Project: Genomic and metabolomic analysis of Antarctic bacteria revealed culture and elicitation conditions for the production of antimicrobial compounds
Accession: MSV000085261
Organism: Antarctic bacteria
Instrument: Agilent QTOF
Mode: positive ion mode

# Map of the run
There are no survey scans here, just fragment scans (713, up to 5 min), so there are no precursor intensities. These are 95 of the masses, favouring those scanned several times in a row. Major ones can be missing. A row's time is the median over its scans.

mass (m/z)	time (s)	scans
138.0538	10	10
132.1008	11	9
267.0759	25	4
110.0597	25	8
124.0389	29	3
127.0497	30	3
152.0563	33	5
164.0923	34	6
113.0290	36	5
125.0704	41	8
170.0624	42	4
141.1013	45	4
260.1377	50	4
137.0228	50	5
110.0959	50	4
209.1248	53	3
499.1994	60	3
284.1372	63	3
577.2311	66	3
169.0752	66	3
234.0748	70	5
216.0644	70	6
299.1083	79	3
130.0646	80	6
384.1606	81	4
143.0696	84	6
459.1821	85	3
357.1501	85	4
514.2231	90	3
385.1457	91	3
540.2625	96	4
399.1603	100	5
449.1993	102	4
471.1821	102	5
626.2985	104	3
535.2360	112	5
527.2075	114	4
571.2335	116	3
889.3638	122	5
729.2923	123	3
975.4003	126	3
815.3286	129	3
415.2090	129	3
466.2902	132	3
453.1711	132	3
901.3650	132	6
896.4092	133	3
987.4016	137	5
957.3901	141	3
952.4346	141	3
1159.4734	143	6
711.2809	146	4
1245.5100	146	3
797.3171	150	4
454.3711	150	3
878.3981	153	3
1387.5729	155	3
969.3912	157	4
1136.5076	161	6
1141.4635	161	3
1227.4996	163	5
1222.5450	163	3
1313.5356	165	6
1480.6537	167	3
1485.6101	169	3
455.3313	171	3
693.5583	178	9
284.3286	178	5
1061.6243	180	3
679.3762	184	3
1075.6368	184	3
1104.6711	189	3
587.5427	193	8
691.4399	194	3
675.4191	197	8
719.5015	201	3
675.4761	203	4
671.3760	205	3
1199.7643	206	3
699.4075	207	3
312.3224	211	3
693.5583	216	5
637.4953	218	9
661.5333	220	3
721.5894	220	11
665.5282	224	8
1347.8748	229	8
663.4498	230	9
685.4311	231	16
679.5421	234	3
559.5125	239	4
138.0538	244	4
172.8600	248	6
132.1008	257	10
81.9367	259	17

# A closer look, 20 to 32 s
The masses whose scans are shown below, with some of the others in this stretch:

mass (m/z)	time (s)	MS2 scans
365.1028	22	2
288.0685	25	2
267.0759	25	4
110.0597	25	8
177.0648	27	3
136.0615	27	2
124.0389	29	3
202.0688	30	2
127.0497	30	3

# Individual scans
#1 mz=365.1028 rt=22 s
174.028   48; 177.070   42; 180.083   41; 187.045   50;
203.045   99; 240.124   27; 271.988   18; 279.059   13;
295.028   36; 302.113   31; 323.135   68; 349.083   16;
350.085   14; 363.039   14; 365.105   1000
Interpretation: Best ion formula, uncertain: C12H22NaO11+. This scan alone may not settle the call.

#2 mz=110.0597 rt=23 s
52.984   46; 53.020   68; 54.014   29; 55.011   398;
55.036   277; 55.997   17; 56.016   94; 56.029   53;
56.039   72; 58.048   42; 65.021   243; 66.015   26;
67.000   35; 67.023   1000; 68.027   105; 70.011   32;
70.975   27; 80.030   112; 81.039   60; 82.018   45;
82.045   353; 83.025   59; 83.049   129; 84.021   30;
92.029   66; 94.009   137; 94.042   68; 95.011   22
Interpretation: Ion formula C6H8NO+; adduct and structure open. This scan alone may not settle the call.

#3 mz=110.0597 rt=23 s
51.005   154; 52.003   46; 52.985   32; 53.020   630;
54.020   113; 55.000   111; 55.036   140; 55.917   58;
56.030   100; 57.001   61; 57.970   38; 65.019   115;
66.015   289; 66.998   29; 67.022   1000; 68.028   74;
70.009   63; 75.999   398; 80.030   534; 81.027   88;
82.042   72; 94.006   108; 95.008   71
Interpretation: Best ion formula, uncertain: C6H8NO+. Some main peaks are unassigned, so the spectrum may be mixed.

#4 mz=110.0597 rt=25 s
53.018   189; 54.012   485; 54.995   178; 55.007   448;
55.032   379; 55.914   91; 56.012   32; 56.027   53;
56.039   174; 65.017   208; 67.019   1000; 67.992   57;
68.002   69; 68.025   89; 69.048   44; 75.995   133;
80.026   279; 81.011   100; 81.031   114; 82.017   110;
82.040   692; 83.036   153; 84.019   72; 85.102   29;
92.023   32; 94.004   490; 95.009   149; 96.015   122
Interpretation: Likely formula C6H7NO ([M+H]+, ion C6H8NO+).

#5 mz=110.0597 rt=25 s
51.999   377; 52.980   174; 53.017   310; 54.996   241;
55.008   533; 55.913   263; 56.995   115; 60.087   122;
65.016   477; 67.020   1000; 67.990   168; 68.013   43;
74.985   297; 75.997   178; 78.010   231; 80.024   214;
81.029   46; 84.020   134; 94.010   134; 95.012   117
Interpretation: Ion formula C6H8NO+; adduct and structure open. This scan alone may not settle the call. Some main peaks are unassigned, so the spectrum may be mixed.

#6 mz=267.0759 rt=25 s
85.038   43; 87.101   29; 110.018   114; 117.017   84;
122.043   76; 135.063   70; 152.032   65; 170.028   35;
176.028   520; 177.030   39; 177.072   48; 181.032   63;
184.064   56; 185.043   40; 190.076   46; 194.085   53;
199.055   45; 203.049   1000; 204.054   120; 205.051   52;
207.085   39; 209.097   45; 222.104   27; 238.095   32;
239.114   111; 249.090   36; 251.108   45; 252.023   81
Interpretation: Best ion formula, uncertain: C10H16N2NaO3S+. This scan alone may not settle the call.

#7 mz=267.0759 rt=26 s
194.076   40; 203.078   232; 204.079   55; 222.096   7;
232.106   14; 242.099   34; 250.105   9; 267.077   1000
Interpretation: Best ion formula, uncertain: C10H16N2NaO3S+. This scan alone may not settle the call. Estimated probability 0.69.
Possible structures for C10H16N2O3S [M+Na]+ (probability):
- 0.26 Cyclo(L-Pro-OMet), C[S+]([O-])CCC1NC(=O)C2CCCN2C1=O
- 0.74 none of these
Assigned peaks:
- 267.077 C10H16N2NaO3S+ (precursor)
- 203.078 C9H12N2NaO2+ (loss of CH4OS)

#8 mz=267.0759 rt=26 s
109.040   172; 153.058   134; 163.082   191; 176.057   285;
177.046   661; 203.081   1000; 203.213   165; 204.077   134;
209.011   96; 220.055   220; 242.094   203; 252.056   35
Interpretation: Best ion formula, uncertain: C10H16N2NaO3S+. This scan alone may not settle the call.

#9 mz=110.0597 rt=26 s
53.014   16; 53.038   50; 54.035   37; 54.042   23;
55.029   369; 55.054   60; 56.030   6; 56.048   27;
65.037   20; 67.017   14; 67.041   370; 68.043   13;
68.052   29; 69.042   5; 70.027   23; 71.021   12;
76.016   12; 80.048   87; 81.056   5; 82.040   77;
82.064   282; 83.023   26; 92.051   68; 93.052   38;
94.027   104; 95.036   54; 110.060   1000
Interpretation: Likely formula C6H7NO ([M+H]+, ion C6H8NO+). Estimated probability 0.99. Likely class: Pyridines and derivatives.
Possible structures for C6H7NO [M+H]+ (probability):
- 0.36 6-Methyl-3-hydroxypyridine, Cc1ccc(O)cn1
- 0.05 3-Hydroxy-2-methylpyridine, Cc1ncccc1O
- 0.59 none of these
Assigned peaks:
- 110.060 C6H8NO+ (precursor)
- 94.027 C5H4NO+ (loss of CH4)
- 82.064 C5H8N+ (loss of CO)
- 80.048 C5H6N+ (loss of CH2O)
- 70.027 C3H4NO+ (loss of C3H4)
- 65.037 C5H5+ (loss of CH3NO)
- 56.048 C3H6N+ (loss of C3H2O)
- 55.054 C4H7+ (loss of C2HNO)
- 54.035 C3H4N+ (loss of C3H4O)
- 53.038 C4H5+ (loss of C2H3NO)

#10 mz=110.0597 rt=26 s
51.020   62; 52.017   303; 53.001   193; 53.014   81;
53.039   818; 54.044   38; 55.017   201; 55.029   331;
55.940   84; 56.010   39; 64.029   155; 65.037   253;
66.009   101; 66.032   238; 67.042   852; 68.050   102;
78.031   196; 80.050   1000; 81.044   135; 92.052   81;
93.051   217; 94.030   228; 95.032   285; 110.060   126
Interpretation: Likely formula C6H7NO ([M+H]+, ion C6H8NO+). Estimated probability 0.96.
Assigned peaks:
- 110.060 C6H8NO+ (precursor)
- 80.050 C5H6N+ (loss of CH2O)
- 68.050 C4H6N+ (loss of C2H2O)
- 66.032 C4H4N+ (loss of C2H4O)
- 55.017 C3H3O+ (loss of C3H5N)
- 53.039 C4H5+ (loss of C2H3NO)
- 53.001 C3HO+ (loss of C3H7N)
- 52.017 C3H2N+ (loss of C3H6O)

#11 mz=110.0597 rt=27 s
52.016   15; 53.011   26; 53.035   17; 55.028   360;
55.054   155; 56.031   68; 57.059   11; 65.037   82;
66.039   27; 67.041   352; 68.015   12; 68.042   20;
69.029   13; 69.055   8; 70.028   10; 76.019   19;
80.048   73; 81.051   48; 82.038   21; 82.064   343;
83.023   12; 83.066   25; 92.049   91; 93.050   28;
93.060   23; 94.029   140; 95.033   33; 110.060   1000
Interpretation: Likely formula C6H7NO ([M+H]+, ion C6H8NO+). Estimated probability 0.99. Likely class: Pyridines and derivatives.
Possible structures for C6H7NO [M+H]+ (probability):
- 0.36 6-Methyl-3-hydroxypyridine, Cc1ccc(O)cn1
- 0.05 3-Hydroxy-2-methylpyridine, Cc1ncccc1O
- 0.59 none of these
Assigned peaks:
- 110.060 C6H8NO+ (precursor)
- 94.029 C5H4NO+ (loss of CH4)
- 92.049 C6H6N+ (loss of H2O)
- 82.064 C5H8N+ (loss of CO)
- 80.048 C5H6N+ (loss of CH2O)
- 65.037 C5H5+ (loss of CH3NO)
- 55.054 C4H7+ (loss of C2HNO)

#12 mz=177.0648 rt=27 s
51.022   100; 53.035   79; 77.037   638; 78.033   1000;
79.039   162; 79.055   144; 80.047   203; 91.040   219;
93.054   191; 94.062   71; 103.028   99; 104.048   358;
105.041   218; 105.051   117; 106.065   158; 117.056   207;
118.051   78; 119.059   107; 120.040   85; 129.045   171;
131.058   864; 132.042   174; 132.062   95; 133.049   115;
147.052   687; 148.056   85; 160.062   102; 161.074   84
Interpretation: Likely formula C9H8N2O2 ([M+H]+, ion C9H9N2O2+). Estimated probability 0.83.
Assigned peaks:
- 132.042 C8H6NO+ (loss of CH3NO)
- 129.045 C8H5N2+ (loss of CH4O2)
- 119.059 C7H7N2+ (loss of C2H2O2)
- 106.065 C7H8N+ (loss of C2HNO2)
- 104.048 C7H6N+ (loss of C2H3NO2)
- 79.055 C6H7+ (loss of C3H2N2O2)
- 78.033 C5H4N+ (loss of C4H5NO2)
- 77.037 C6H5+ (loss of C3H4N2O2)
- 51.022 C4H3+ (loss of C5H6N2O2)

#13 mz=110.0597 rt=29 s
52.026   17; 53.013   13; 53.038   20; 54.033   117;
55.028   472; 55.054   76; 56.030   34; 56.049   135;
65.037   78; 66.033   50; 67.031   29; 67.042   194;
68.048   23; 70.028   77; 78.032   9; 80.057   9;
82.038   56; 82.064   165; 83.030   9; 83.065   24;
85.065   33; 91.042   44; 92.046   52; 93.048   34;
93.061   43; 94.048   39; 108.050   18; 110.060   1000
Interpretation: Likely formula C6H7NO ([M+H]+, ion C6H8NO+). Estimated probability 0.71.
Assigned peaks:
- 110.060 C6H8NO+ (precursor)
- 82.064 C5H8N+ (loss of CO)
- 70.028 C3H4NO+ (loss of C3H4)
- 68.048 C4H6N+ (loss of C2H2O)
- 66.033 C4H4N+ (loss of C2H4O)
- 65.037 C5H5+ (loss of CH3NO)
- 56.049 C3H6N+ (loss of C3H2O)
- 55.054 C4H7+ (loss of C2HNO)
- 54.033 C3H4N+ (loss of C3H4O)
- 53.038 C4H5+ (loss of C2H3NO)

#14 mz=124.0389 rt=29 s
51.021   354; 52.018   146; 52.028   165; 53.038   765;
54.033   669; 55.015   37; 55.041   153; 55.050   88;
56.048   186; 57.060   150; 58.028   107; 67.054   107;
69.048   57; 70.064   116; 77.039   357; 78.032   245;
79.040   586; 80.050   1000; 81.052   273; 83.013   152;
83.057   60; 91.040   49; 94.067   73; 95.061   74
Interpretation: Likely formula C6H5NO2 ([M+H]+, ion C6H6NO2+). Estimated probability 0.80.
Possible structures (probability):
- 0.22 nicotinic acid, O=C(O)c1cccnc1 as [M+H]+
- 0.14 pyridin-1-ium-1-carboxylic acid, O=C(O)[n+]1ccccc1 as [M]+
- 0.03 3-hydroxy-3,4-dihydropyridine-2-carboxylic acid, O=C(O)C1=NC=CCC1O as [M+H-H2O]+
- 0.61 none of these
Assigned peaks:
- 83.013 C4H3O2+ (loss of C2H3N)
- 80.050 C5H6N+ (loss of CO2)
- 58.028 C2H4NO+ (loss of C4H2O)
- 54.033 C3H4N+ (loss of C3H2O2)
- 53.038 C4H5+ (loss of C2HNO2)
- 52.018 C3H2N+ (loss of C3H4O2)

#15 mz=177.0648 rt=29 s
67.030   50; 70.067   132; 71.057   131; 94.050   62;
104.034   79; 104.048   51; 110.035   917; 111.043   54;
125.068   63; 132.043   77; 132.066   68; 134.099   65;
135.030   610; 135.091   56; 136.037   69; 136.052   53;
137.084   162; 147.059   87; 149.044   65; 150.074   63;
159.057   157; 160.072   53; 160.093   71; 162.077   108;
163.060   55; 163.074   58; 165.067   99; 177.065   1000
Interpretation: Likely formula C9H8N2O2 ([M+H]+, ion C9H9N2O2+). Estimated probability 0.84.
Possible structures for C9H8N2O2 [M+H]+ (probability):
- 0.25 Pemoline, NC1=NC(=O)C(c2ccccc2)O1
- 0.75 none of these
Assigned peaks:
- 177.065 C9H9N2O2+ (precursor)
- 132.043 C8H6NO+ (loss of CH3NO)
- 111.043 C6H7O2+ (loss of C3H2N2)
- 104.048 C7H6N+ (loss of C2H3NO2)
- 67.030 C3H3N2+ (loss of C6H6O2)

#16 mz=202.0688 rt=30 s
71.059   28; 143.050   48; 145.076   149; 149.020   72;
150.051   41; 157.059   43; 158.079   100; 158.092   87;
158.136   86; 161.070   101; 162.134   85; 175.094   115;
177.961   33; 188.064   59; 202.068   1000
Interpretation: Neutral losses: CO2 to 158.079. By mass alone: 71.059 C3H7N2+.

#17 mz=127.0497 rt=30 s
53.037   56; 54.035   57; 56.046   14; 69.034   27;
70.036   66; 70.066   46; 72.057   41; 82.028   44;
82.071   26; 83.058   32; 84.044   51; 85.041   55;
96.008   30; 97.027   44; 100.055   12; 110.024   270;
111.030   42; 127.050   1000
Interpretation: Likely formula C5H6N2O2 ([M+H]+, ion C5H7N2O2+). Estimated probability 0.91.
Possible structures for C5H6N2O2 [M+H]+ (probability):
- 0.14 6-methyl-1H-pyrimidine-2,4-dione, Cc1cc(=O)[nH]c(=O)[nH]1
- 0.10 Thymine, Cc1cnc(O)nc1O
- 0.06 3-amino-1,5-dihydropyridine-2,6-dione, NC1=CCC(=O)NC1=O
- 0.04 5-Methylisoxazole-3-carboxamide, Cc1cc(C(N)=O)no1
- 0.66 none of these
Assigned peaks:
- 127.050 C5H7N2O2+ (precursor)
- 110.024 C5H4NO2+ (loss of NH3)
- 96.008 C4H2NO2+ (loss of CH5N)
- 85.041 C3H5N2O+ (loss of C2H2O)
- 84.044 C4H6NO+ (loss of HNCO)
- 82.028 C4H4NO+ (loss of CH3NO)
- 69.034 C4H5O+ (loss of CH2N2O)
- 54.035 C3H4N+ (loss of C2H3NO2)

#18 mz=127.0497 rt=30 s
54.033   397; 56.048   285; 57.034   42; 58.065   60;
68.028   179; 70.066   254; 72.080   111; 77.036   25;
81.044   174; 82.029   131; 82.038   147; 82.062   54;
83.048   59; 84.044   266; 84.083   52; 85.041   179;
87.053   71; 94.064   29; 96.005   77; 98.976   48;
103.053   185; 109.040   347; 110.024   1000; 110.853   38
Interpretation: Tentatively Thymine, Cc1cnc(O)nc1O (C5H6N2O2, [M+H]+). Estimated probability 0.56.
Possible structures for C5H6N2O2 [M+H]+ (probability):
- 0.56 Thymine, Cc1cnc(O)nc1O
- 0.44 none of these
Assigned peaks:
- 110.024 C5H4NO2+ (loss of NH3)
- 109.040 C5H5N2O+ (loss of H2O)
- 85.041 C3H5N2O+ (loss of C2H2O)
- 84.044 C4H6NO+ (loss of HNCO)
- 82.029 C4H4NO+ (loss of CH3NO)
- 81.044 C4H5N2+ (loss of CH2O2)
- 57.034 C3H5O+ (loss of C2H2N2O)
- 54.033 C3H4N+ (loss of C2H3NO2)

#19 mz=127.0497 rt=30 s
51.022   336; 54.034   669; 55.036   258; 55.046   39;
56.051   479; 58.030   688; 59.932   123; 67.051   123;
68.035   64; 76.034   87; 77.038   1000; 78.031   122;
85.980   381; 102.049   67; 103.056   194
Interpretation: Likely formula C5H6N2O2 ([M+H]+, ion C5H7N2O2+).

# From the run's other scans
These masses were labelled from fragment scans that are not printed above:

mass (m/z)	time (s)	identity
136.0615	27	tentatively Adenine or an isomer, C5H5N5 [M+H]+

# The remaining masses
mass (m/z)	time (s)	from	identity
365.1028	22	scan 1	tentatively C12H22NaO11+
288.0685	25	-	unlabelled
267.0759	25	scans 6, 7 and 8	tentatively C10H16N2NaO3S+
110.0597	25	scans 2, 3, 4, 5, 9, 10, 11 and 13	probably C6H7NO [M+H]+
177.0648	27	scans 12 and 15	probably C9H8N2O2 [M+H]+
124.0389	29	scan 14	probably C6H5NO2 [M+H]+
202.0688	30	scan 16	unlabelled
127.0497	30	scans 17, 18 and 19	tentatively Thymine, C5H6N2O2 [M+H]+